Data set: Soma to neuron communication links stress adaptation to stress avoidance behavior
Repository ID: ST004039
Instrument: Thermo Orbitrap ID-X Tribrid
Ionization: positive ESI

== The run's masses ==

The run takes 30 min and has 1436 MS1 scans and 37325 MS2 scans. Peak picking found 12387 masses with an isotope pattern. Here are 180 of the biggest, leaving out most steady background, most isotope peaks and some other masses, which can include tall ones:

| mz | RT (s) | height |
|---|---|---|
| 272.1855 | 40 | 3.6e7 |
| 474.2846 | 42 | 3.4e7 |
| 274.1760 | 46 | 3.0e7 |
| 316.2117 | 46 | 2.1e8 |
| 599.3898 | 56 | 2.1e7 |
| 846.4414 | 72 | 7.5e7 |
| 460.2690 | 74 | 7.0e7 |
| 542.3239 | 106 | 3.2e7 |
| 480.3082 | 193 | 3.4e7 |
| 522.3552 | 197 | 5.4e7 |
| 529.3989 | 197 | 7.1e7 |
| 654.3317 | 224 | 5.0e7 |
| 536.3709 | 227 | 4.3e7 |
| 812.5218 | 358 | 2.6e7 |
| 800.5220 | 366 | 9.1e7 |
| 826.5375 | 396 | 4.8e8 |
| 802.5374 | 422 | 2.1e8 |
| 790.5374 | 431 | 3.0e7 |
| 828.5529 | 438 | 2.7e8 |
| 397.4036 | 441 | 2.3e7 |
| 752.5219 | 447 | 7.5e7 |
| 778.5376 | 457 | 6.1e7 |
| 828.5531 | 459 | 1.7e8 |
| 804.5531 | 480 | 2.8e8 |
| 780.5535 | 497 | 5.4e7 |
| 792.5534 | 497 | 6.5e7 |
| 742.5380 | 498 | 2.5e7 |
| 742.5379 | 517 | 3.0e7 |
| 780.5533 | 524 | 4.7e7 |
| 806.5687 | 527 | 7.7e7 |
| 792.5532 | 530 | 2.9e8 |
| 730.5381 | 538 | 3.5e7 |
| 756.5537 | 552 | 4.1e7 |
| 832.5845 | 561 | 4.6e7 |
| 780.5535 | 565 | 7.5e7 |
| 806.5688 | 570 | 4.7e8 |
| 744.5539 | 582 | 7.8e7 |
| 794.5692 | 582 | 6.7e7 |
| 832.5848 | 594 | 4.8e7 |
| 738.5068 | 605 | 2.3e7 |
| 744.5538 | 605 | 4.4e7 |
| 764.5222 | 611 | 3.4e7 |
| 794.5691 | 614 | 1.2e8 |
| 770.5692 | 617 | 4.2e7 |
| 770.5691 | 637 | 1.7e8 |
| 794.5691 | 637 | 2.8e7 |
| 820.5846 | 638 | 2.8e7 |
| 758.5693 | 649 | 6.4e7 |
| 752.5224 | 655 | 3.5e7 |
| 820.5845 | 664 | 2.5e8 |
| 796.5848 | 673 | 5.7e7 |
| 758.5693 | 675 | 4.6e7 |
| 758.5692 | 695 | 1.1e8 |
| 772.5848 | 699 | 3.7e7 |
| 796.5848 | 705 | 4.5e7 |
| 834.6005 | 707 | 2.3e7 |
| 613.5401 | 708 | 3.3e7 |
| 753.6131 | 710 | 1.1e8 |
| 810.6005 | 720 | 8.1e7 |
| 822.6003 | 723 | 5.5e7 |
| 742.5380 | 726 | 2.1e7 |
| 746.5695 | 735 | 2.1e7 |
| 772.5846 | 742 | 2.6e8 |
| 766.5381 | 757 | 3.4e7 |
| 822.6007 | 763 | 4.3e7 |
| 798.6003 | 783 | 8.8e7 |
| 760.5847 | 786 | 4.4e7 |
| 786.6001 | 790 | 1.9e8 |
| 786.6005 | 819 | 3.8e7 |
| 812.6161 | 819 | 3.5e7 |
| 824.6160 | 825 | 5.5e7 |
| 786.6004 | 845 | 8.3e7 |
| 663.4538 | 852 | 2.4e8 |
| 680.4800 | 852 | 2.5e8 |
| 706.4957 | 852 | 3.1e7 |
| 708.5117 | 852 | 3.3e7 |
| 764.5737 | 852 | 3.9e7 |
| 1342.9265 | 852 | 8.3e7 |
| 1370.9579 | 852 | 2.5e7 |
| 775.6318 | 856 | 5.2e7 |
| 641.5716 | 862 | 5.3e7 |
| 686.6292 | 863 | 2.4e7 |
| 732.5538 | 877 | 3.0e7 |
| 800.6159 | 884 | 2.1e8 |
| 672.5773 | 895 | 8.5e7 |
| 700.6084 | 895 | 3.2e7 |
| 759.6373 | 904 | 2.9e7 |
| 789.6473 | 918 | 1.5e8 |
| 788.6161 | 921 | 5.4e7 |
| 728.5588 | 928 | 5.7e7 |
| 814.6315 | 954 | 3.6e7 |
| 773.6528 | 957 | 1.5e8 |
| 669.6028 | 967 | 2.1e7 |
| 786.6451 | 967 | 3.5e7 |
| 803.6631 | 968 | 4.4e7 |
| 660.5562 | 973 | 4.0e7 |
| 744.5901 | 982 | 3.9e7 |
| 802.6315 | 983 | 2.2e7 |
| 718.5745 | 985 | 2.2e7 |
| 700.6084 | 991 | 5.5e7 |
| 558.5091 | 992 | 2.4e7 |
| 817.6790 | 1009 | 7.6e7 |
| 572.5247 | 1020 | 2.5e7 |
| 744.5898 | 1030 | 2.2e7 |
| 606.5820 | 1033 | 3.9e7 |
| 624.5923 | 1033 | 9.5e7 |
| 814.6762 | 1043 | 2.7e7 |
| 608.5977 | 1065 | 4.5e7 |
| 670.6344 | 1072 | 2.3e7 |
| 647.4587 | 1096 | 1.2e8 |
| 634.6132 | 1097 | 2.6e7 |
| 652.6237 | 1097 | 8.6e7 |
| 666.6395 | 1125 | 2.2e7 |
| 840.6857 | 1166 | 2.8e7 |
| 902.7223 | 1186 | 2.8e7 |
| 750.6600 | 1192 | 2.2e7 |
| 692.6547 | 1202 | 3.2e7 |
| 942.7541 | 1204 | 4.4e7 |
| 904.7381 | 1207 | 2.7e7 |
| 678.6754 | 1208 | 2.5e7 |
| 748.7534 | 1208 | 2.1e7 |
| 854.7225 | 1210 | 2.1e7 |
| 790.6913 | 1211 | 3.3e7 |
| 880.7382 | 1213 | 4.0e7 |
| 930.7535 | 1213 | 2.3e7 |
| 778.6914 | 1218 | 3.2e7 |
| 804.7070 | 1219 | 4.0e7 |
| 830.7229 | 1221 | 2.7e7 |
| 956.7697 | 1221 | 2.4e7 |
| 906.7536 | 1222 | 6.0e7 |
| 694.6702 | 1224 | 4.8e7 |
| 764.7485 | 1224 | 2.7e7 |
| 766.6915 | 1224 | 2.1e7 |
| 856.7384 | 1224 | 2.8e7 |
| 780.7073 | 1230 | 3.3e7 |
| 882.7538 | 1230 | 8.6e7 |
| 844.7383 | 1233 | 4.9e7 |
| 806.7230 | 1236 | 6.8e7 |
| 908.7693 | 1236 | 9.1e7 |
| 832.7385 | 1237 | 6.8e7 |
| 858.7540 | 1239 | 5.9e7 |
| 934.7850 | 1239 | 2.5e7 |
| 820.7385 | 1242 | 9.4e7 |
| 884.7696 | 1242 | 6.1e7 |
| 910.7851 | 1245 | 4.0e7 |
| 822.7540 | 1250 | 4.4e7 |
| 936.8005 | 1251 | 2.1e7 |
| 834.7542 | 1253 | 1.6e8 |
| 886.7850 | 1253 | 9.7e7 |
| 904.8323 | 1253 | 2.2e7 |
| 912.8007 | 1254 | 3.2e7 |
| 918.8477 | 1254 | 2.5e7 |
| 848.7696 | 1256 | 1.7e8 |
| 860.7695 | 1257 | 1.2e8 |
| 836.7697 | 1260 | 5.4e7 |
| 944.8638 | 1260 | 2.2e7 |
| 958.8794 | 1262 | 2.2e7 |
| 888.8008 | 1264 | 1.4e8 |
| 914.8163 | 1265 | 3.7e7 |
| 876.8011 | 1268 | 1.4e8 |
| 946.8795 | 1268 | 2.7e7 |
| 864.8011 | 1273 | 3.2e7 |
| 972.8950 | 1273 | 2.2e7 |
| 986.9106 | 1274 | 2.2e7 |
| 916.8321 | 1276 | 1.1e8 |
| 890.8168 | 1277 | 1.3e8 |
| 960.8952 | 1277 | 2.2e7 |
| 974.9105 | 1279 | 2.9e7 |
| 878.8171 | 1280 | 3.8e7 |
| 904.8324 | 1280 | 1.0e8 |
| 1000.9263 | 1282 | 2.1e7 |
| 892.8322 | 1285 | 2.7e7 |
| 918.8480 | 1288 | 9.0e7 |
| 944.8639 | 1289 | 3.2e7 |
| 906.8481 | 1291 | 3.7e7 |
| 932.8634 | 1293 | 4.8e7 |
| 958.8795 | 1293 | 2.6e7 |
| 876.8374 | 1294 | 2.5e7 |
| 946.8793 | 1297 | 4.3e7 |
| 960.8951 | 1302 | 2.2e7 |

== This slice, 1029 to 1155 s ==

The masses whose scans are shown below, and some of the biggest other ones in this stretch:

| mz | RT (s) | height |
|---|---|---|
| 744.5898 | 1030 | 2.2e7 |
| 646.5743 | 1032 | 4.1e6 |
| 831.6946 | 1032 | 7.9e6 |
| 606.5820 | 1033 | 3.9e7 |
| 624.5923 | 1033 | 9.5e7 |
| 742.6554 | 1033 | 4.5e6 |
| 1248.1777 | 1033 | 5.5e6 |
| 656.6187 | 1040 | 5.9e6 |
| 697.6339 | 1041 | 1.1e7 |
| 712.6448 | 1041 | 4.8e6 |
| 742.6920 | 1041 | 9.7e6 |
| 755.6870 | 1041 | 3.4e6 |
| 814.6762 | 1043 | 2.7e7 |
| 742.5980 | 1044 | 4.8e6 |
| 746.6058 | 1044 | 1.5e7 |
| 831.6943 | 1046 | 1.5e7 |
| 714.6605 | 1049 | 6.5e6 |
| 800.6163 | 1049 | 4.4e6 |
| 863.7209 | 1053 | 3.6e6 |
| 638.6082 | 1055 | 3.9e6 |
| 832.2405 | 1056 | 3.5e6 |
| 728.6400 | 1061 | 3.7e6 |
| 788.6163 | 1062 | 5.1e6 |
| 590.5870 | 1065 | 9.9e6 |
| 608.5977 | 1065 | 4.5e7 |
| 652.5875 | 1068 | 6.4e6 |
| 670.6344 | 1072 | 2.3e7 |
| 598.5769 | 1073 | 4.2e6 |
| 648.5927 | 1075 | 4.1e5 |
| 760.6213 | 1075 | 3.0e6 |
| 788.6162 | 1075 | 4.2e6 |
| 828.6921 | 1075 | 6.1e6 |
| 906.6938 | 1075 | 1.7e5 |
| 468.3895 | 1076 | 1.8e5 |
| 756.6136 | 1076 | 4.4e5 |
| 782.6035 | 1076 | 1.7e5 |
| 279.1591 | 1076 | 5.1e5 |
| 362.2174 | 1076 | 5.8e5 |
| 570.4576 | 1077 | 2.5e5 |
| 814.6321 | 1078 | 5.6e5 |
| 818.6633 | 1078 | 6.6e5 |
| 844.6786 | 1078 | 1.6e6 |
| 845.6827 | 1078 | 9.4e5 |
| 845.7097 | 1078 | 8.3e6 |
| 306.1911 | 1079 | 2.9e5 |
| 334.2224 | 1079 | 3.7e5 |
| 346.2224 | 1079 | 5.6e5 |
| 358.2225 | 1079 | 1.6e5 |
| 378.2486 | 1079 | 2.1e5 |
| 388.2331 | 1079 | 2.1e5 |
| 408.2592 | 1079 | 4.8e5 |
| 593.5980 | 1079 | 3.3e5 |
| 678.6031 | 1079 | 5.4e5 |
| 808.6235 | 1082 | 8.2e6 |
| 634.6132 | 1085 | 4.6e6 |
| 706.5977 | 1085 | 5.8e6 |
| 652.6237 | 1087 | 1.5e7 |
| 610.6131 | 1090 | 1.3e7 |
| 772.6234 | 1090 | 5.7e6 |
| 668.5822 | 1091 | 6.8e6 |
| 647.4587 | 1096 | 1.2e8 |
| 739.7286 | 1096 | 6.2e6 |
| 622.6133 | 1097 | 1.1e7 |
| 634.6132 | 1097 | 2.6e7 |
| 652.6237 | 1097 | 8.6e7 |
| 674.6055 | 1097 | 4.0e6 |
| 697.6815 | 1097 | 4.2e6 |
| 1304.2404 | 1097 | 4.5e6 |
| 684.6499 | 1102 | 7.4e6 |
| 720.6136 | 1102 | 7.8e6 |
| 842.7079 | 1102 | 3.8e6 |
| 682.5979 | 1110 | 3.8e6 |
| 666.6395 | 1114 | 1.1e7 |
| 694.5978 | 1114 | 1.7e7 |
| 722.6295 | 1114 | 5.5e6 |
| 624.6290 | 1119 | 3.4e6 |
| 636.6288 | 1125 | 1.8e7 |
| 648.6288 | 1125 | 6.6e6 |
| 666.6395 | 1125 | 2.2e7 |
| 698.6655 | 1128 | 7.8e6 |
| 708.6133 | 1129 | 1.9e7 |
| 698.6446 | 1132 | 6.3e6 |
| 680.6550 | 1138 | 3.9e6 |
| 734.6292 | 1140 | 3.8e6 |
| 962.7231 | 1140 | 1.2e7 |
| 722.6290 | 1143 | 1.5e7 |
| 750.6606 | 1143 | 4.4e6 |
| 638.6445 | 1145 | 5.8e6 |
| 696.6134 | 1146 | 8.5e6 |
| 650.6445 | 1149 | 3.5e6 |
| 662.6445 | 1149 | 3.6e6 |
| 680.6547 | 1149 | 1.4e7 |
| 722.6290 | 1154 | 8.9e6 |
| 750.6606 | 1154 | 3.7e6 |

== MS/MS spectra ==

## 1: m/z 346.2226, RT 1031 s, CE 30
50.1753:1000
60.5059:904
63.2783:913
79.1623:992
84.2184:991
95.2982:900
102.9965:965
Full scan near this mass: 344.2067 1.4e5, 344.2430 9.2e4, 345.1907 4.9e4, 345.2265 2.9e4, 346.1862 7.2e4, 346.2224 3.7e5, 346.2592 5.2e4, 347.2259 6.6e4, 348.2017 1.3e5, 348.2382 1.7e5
Tentative composition C17H32NO6+. This scan alone may not settle the call. Some main peaks are unassigned, so the spectrum may be mixed.

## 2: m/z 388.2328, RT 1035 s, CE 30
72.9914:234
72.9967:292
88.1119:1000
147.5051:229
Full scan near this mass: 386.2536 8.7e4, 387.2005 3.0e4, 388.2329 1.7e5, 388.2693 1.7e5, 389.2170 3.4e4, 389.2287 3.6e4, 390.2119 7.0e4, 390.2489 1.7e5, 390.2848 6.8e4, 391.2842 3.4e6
Tentative composition C19H34NO7+. Another ion of the same compound would help confirm this.

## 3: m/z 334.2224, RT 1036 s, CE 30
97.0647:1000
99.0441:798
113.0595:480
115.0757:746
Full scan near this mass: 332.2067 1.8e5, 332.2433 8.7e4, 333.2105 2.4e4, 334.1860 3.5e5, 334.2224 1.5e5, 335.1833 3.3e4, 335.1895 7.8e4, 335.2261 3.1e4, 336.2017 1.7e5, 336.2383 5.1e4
Peaks explained: 115.0757 C6H11O2+, 113.0595 C6H9O2+, 99.0441 C5H7O2+, 97.0647 C6H9O+. Tentative composition C16H32NO6+. The spectrum may be mixed.

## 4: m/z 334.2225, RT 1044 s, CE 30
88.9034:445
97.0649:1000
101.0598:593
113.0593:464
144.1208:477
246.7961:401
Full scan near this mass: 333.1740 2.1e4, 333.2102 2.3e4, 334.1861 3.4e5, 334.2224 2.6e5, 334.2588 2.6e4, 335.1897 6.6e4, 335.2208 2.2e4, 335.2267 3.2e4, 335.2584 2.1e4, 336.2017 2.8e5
Ion formula C16H32NO6+; adduct and structure open. This scan alone may not settle the call. The spectrum may be mixed.

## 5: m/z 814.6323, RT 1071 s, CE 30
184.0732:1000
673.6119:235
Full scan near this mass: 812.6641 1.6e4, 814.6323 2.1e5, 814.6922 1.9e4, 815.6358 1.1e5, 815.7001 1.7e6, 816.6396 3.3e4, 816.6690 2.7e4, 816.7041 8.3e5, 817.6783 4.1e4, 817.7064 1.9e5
Fragments: 673.6119 C44H81O4+, 184.0732 C5H15NO4P+. Ion formula C46H89NO8P+; adduct and structure open. Class: Glycerophospholipids.

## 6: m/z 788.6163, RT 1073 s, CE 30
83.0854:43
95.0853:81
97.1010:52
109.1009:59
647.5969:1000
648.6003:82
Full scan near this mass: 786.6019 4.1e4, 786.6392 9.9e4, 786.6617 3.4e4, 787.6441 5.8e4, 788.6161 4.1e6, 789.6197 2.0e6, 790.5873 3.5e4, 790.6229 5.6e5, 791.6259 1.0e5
Fragments are those of a phosphatidylethanolamine. Mass fits PE 39:1, C44H86NO8P, as [M+H]+.

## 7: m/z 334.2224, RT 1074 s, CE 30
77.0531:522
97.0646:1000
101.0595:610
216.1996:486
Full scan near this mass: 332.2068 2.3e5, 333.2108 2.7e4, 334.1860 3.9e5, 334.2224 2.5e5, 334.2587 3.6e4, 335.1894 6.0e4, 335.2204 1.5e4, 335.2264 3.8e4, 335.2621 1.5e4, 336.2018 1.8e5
Fragments: 101.0595 C5H9O2+, 97.0646 C6H9O+. Tentative composition C16H32NO6+. The spectrum may be mixed.

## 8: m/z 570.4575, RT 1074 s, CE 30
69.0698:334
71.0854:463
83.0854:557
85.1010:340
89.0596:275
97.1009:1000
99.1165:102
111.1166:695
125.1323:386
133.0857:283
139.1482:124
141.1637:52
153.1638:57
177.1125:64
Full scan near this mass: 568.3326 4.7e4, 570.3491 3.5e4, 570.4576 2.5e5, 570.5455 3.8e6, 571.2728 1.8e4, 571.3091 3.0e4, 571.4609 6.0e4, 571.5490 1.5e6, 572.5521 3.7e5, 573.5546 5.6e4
Fragment formulas: 111.1166 C8H15+, 97.1009 C7H13+, 83.0854 C6H11+. Ion C29H64NO9+, likely [M+NH4]+ of C29H60O9; structure open.

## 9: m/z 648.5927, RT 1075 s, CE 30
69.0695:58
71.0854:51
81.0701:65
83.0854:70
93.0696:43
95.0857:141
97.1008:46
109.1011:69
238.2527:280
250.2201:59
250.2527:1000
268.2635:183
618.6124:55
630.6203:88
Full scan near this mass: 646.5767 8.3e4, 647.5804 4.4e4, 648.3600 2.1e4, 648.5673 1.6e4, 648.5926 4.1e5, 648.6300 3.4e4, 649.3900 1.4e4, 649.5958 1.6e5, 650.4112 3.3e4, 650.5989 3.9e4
Fragments: 268.2635 C17H34NO+, 250.2527 C17H32N+, 238.2527 C16H32N+. Tentative composition C41H78NO4+.

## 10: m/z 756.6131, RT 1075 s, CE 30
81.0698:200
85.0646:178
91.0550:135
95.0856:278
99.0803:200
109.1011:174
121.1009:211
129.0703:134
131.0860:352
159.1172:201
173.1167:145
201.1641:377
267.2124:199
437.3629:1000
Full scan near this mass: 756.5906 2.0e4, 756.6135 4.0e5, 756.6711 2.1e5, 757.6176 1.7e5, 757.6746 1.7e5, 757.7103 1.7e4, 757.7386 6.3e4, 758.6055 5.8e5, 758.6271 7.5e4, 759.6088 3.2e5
Assigned ions: 437.3629 C27H49O4+, 201.1641 C15H21+, 131.0860 C10H11+, 95.0856 C7H11+. Tentative composition C47H82NO6+.

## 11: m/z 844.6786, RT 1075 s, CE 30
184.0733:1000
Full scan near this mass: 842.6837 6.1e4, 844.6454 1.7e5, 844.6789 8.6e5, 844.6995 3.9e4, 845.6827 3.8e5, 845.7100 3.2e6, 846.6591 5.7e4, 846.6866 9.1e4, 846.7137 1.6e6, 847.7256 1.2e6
Ion C48H95NO8P+, likely [M+H]+ of C48H94NO8P; structure open.

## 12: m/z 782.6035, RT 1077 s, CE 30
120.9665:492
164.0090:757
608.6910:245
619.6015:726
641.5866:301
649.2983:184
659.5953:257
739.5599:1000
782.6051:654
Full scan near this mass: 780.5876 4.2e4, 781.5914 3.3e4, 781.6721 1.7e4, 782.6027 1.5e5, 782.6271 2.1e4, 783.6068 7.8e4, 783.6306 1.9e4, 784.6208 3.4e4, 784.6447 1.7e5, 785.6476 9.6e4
Tentatively the lipid PE O-38:1 (C43H86NO7P, [M+Na]+).

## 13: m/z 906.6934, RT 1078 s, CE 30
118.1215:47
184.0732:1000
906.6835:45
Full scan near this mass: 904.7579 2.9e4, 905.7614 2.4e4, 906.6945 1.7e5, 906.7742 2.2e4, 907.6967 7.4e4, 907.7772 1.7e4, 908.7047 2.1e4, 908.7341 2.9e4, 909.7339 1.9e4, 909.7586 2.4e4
Assigned product ions: 184.0732 C5H15NO4P+, 118.1215 C6H16NO+. Tentative composition C53H97NO8P+.

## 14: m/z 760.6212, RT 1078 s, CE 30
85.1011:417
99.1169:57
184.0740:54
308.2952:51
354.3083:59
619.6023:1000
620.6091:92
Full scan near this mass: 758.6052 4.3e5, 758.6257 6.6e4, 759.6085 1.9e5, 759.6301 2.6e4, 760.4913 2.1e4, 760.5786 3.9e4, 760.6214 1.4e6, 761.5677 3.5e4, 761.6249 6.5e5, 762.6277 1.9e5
Elutes with scan 12, and together they fit one molecule, C43H86NO7P, as [M+Na]+ there and [M+H]+ here. So this ion is probably C43H87NO7P+.

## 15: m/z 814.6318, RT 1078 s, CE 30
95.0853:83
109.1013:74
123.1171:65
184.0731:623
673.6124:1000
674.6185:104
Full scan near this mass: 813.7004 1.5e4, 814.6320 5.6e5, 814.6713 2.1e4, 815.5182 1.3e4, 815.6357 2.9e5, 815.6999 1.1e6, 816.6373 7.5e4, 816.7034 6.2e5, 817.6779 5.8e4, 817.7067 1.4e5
Ion formula C46H89NO8P+; adduct and structure open.

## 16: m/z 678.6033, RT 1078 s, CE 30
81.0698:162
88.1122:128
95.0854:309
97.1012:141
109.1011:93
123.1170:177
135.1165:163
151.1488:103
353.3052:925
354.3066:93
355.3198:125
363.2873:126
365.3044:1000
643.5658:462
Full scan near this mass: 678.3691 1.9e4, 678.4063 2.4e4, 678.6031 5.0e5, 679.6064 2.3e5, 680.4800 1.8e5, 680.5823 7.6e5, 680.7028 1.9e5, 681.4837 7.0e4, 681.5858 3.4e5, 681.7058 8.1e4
Fragment formulas: 365.3044 C23H41O3+, 353.3052 C22H41O3+. Ion formula C42H80NO5+; adduct and structure open.

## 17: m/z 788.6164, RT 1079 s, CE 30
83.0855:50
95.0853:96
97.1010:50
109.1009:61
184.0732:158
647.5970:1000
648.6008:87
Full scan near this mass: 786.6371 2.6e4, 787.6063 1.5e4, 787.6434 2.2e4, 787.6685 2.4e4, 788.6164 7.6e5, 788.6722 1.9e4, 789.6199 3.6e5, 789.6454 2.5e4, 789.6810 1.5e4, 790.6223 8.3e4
Fragment formulas: 647.5970 C42H79O4+, 184.0732 C5H15NO4P+, 109.1009 C8H13+, 95.0853 C7H11+. Ion formula C44H87NO8P+; adduct and structure open.

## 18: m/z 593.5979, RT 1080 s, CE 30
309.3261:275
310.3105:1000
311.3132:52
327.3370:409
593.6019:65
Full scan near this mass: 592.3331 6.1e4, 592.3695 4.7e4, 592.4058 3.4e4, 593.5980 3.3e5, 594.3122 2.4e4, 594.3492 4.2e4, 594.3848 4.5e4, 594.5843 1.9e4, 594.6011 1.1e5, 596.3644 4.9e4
Assigned product ions: 327.3370 C20H43N2O+, 310.3105 C20H40NO+. Ion formula C38H77N2O2+; adduct and structure open.

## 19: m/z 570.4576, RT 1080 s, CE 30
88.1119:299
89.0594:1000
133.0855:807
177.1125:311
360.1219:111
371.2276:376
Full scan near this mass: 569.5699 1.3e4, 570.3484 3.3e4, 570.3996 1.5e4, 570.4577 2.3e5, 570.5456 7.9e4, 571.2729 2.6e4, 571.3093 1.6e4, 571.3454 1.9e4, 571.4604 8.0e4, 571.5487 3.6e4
Fragment formulas: 133.0855 C6H13O3+, 89.0594 C4H9O2+. Ion formula C29H64NO9+; adduct and structure open. Class: Organooxygen compounds.

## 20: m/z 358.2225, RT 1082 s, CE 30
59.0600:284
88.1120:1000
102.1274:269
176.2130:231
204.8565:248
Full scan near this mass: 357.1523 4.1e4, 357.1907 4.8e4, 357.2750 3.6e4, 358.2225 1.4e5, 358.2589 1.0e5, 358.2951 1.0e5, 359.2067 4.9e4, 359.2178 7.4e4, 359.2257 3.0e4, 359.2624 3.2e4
Tentative composition C18H32NO6+. This scan alone may not settle the call. The spectrum may be mixed.

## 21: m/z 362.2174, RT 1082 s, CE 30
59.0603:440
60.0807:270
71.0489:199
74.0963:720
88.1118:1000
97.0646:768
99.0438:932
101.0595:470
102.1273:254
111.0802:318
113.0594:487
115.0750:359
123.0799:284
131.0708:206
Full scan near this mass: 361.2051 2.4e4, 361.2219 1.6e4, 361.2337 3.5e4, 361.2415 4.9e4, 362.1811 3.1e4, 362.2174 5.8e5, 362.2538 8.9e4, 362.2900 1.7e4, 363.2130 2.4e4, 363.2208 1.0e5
Tentative composition C17H32NO7+.

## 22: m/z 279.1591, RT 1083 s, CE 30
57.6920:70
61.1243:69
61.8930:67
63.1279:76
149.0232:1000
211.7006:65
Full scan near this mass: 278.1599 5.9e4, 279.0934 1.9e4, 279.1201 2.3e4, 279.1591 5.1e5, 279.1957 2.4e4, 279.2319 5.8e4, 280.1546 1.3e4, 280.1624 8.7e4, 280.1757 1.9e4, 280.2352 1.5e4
Ion formula C16H23O4+; adduct and structure open. Class: Benzene and substituted derivatives. This scan alone may not settle the call.
Ranked candidates for C16H22O4 [M+H]+:
  Dibutyl phthalate, CCCCOC(=O)c1ccccc1C(=O)OCCCC 23%
  Diisobutyl phthalate, CC(C)COC(=O)c1ccccc1C(=O)OCC(C)C 14%
  Octyl hydrogen phthalate, CCCCCCCCOC(=O)c1ccccc1C(=O)O 3%
  other 60%

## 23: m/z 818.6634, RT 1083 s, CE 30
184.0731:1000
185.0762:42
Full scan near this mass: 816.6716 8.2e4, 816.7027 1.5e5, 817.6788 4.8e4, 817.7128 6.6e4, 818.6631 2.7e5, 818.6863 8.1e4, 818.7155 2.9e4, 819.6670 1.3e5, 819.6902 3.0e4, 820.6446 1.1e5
[M+H]+ of PC 38:0, C46H92NO8P (rule-based lipid annotation). Only the total of carbons and double bonds is known.

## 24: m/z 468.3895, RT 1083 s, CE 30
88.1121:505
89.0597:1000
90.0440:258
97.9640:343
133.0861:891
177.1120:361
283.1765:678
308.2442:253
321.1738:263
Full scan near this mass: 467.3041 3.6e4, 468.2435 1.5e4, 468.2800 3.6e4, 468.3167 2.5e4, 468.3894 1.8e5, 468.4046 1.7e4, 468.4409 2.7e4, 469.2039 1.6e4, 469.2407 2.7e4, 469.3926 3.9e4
Tentative composition C24H54NO7+.

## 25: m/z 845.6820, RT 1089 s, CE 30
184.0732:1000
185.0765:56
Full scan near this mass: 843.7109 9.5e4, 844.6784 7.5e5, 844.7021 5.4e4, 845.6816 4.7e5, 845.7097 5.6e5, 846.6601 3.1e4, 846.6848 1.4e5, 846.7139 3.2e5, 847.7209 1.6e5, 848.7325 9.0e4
Lipid PC 40:1 (C48H94NO8P, [M+H]+); chains and positions are not fixed. The selected precursor is its M+1 isotope peak. The spectrum may be mixed.

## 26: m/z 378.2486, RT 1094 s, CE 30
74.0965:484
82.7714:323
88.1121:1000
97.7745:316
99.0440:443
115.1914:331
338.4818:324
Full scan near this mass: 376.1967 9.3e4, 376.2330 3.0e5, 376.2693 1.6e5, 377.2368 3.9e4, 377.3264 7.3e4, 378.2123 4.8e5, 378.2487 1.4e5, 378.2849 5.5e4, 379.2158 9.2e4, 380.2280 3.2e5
Assigned ions: 99.0440 C5H7O2+, 88.1121 C5H14N+, 74.0965 C4H12N+. Tentative composition C18H36NO7+. The spectrum may be mixed.

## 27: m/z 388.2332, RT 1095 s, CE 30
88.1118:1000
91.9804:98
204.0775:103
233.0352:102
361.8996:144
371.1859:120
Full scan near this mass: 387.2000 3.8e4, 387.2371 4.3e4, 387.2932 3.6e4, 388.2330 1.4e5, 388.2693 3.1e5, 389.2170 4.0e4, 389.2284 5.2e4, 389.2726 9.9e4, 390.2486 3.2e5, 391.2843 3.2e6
Small ions: 88.1118 C5H14N+. The spectrum may be mixed.

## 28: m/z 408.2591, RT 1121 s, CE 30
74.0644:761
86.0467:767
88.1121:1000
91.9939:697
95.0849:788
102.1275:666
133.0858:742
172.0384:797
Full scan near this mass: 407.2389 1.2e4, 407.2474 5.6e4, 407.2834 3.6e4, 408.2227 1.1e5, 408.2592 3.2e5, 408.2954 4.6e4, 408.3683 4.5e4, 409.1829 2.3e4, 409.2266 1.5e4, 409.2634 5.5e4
Tentative composition C19H38NO8+. This scan alone may not settle the call.

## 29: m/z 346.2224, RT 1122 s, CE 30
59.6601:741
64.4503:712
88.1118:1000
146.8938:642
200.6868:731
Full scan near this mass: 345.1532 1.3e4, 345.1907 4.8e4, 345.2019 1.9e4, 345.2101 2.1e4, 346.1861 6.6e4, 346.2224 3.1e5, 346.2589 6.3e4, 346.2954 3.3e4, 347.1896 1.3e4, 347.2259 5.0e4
Tentative composition C17H32NO6+. This scan alone may not settle the call. Some main peaks are unassigned, so the spectrum may be mixed.

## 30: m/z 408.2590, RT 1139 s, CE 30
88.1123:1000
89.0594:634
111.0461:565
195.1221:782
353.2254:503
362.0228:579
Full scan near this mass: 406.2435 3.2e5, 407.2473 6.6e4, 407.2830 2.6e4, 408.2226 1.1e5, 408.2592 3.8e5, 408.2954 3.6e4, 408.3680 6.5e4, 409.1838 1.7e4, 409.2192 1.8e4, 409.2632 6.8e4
Tentative composition C19H38NO8+.

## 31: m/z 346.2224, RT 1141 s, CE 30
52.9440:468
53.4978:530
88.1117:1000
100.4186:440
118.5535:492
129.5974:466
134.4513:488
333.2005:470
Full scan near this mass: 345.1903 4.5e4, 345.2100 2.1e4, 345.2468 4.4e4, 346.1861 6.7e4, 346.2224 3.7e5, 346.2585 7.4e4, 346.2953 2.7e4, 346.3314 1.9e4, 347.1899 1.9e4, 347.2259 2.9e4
Tentative composition C17H32NO6+. This scan alone may not settle the call. Some main peaks are unassigned, so the spectrum may be mixed.

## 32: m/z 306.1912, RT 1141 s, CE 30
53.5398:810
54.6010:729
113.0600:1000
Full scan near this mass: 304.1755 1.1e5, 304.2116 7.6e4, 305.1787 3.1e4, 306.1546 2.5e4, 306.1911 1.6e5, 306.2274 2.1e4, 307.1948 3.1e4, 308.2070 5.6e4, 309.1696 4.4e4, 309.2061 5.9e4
Tentative composition C14H28NO6+. This scan alone may not settle the call. Some main peaks are unassigned, so the spectrum may be mixed.

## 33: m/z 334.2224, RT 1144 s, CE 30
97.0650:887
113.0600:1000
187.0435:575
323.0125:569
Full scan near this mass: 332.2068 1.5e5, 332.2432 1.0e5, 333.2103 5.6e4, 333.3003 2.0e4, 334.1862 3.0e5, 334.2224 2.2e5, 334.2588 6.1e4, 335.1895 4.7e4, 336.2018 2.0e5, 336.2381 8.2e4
Fragment formulas: 113.0600 C6H9O2+, 97.0650 C6H9O+. Tentative composition C16H32NO6+. The spectrum may be mixed.

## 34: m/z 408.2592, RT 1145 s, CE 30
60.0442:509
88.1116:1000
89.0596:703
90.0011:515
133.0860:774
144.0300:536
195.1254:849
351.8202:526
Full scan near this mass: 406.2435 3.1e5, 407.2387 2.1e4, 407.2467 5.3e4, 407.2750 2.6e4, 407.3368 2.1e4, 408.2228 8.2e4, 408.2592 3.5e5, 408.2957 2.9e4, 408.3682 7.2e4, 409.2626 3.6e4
Tentative composition C19H38NO8+. This scan alone may not settle the call.

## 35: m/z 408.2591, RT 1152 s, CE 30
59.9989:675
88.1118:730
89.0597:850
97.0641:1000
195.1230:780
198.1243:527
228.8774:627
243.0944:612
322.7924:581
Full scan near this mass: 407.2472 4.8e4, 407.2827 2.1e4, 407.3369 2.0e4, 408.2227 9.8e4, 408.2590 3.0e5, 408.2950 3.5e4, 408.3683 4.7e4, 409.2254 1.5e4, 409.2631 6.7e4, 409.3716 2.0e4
Tentative composition C19H38NO8+. This scan alone may not settle the call.

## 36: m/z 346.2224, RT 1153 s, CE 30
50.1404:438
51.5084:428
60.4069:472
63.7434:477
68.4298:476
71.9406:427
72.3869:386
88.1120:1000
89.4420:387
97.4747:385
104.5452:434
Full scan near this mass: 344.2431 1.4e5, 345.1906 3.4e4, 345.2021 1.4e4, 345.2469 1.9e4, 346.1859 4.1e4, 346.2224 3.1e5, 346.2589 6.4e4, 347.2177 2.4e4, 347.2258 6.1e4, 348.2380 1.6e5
Tentative composition C17H32NO6+. This scan alone may not settle the call. Some main peaks are unassigned, so the spectrum may be mixed.

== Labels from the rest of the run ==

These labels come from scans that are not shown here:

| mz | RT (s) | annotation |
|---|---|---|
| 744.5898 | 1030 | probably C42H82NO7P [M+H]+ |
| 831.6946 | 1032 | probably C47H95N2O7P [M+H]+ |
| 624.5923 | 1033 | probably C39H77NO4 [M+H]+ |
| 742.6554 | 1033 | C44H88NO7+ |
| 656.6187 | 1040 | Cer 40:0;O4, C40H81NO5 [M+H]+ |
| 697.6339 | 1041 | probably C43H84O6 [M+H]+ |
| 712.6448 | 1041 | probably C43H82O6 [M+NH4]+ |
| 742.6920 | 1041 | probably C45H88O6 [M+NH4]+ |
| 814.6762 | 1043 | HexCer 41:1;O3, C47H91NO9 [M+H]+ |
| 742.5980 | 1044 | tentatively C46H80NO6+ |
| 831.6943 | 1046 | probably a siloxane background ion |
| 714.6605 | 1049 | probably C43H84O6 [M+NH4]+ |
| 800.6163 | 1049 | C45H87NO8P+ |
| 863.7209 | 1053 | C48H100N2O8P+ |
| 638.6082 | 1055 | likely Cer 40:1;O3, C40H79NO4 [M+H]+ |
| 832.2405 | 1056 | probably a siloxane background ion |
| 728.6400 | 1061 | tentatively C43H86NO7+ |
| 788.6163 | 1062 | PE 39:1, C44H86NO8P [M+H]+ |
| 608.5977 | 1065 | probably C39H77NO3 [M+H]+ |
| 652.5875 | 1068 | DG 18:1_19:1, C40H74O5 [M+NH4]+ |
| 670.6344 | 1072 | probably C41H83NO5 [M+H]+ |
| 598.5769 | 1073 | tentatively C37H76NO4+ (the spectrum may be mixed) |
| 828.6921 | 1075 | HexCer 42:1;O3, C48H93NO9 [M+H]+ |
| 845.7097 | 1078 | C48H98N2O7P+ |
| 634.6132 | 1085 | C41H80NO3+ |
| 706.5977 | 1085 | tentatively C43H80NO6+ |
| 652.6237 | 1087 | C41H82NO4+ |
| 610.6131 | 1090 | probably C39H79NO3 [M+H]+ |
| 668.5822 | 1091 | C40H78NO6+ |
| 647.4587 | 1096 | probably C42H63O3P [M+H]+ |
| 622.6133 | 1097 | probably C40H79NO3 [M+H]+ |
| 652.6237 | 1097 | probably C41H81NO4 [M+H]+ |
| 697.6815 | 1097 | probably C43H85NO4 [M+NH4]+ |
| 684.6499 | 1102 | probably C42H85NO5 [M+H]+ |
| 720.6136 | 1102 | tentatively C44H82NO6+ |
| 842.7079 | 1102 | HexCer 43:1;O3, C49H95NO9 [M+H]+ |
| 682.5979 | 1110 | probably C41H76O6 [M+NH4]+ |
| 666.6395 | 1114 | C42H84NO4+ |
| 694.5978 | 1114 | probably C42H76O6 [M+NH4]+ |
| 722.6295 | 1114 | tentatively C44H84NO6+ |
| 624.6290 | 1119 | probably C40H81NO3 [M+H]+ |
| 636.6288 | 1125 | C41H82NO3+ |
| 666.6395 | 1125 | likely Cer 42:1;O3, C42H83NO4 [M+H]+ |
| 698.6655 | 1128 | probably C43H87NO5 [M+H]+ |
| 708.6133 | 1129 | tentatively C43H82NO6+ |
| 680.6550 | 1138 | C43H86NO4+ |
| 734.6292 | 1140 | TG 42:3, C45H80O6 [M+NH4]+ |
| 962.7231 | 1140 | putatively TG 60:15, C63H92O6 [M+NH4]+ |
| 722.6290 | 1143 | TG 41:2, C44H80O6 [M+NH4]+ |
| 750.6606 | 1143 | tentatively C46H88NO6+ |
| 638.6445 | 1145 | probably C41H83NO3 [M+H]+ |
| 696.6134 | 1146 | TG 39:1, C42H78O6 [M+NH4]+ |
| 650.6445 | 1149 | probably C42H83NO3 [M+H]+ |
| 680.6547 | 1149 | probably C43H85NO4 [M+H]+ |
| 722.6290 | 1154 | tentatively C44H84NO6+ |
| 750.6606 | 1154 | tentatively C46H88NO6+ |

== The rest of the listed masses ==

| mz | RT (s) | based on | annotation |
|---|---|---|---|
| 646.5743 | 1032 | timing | probably [M+Na]+ of the molecule that gives 624.5923 (C39H77NO4) |
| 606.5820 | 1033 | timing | probably [M+H-H2O]+ of the molecule that gives 624.5923 (C39H77NO4) |
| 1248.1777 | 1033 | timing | probably [2M+H]+ of the molecule that gives 624.5923 (C39H77NO4) |
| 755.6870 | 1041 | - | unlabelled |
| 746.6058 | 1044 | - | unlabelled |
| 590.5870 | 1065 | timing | probably [M+H-H2O]+ of the molecule that gives 608.5977 (C39H77NO3) |
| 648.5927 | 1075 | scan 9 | tentatively C41H78NO4+ |
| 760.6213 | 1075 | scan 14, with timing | probably [M+H]+ of the molecule that gives 782.6035 (tentatively PE O-38:1) |
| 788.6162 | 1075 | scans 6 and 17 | PE 39:1, C44H86NO8P [M+H]+ |
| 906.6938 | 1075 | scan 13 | tentatively C53H97NO8P+ |
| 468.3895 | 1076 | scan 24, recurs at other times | tentatively C24H54NO7+ (perhaps background, or a peak's tail) |
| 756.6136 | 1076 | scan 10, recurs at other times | tentatively C47H82NO6+ (perhaps background, or a peak's tail) |
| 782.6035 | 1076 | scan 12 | tentatively PE O-38:1, C43H86NO7P [M+Na]+ |
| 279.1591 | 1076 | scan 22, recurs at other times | probably C16H23O4+ (perhaps background, or a peak's tail) |
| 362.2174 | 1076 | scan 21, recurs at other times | tentatively C17H32NO7+ (perhaps background, or a peak's tail) |
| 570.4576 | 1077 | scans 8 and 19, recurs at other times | probably C29H60O9 [M+NH4]+ (perhaps background, or a peak's tail) |
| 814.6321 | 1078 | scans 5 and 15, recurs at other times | C46H89NO8P+ (perhaps background, or a peak's tail) |
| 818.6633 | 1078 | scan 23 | PC 38:0, C46H92NO8P [M+H]+ |
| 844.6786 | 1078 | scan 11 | probably C48H94NO8P [M+H]+ |
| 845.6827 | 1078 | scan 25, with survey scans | probably an isotope peak of 844.6786 |
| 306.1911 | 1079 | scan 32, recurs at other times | tentatively C14H28NO6+ (the spectrum may be mixed) (perhaps background, or a peak's tail) |
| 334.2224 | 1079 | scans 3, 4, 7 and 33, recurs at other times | tentatively C16H32NO6+ (the spectrum may be mixed) (perhaps background, or a peak's tail) |
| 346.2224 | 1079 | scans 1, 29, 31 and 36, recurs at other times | tentatively C17H32NO6+ (the spectrum may be mixed) (perhaps background, or a peak's tail) |
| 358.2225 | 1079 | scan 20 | tentatively C18H32NO6+ (the spectrum may be mixed) |
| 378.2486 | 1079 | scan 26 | tentatively C18H36NO7+ (the spectrum may be mixed) |
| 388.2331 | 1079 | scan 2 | tentatively C19H34NO7+ |
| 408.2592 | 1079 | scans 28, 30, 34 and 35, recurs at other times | tentatively C19H38NO8+ (perhaps background, or a peak's tail) |
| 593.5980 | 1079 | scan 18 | C38H77N2O2+ |
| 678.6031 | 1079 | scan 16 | C42H80NO5+ |
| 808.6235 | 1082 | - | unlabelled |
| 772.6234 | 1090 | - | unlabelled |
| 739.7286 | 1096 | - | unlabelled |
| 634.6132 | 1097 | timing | probably [M+H-H2O]+ of the molecule that gives 652.6237 (C41H81NO4) |
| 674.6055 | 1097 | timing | probably [M+Na]+ of the molecule that gives 652.6237 (C41H81NO4) |
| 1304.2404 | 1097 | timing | probably [2M+H]+ of the molecule that gives 652.6237 (C41H81NO4) |
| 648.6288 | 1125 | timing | probably [M+H-H2O]+ of the molecule that gives 666.6395 (likely Cer 42:1;O3) |
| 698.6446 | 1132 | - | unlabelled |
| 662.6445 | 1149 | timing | probably [M+H-H2O]+ of the molecule that gives 680.6547 (C43H85NO4) |

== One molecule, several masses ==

- At 1033 s, 4 masses probably come from one molecule, C39H77NO4: 624.5923 [M+H]+, 646.5743 [M+Na]+, 606.5820 [M+H-H2O]+ and 1248.1777 [2M+H]+.
- At 1065 s, 2 masses probably come from one molecule, C39H77NO3: 608.5977 [M+H]+ and 590.5870 [M+H-H2O]+.
- At 1076 s, 2 masses probably come from one molecule, tentatively PE O-38:1 (C43H86NO7P): 782.6035 [M+Na]+ and 760.6213 [M+H]+.
- At 1097 s, 4 masses probably come from one molecule, C41H81NO4: 652.6237 [M+H]+, 674.6055 [M+Na]+, 634.6132 [M+H-H2O]+ and 1304.2404 [2M+H]+.
- At 1125 s, 2 masses probably come from one molecule, likely Cer 42:1;O3 (C42H83NO4): 666.6395 [M+H]+ and 648.6288 [M+H-H2O]+.
- At 1149 s, 2 masses probably come from one molecule, C43H85NO4: 680.6547 [M+H]+ and 662.6445 [M+H-H2O]+.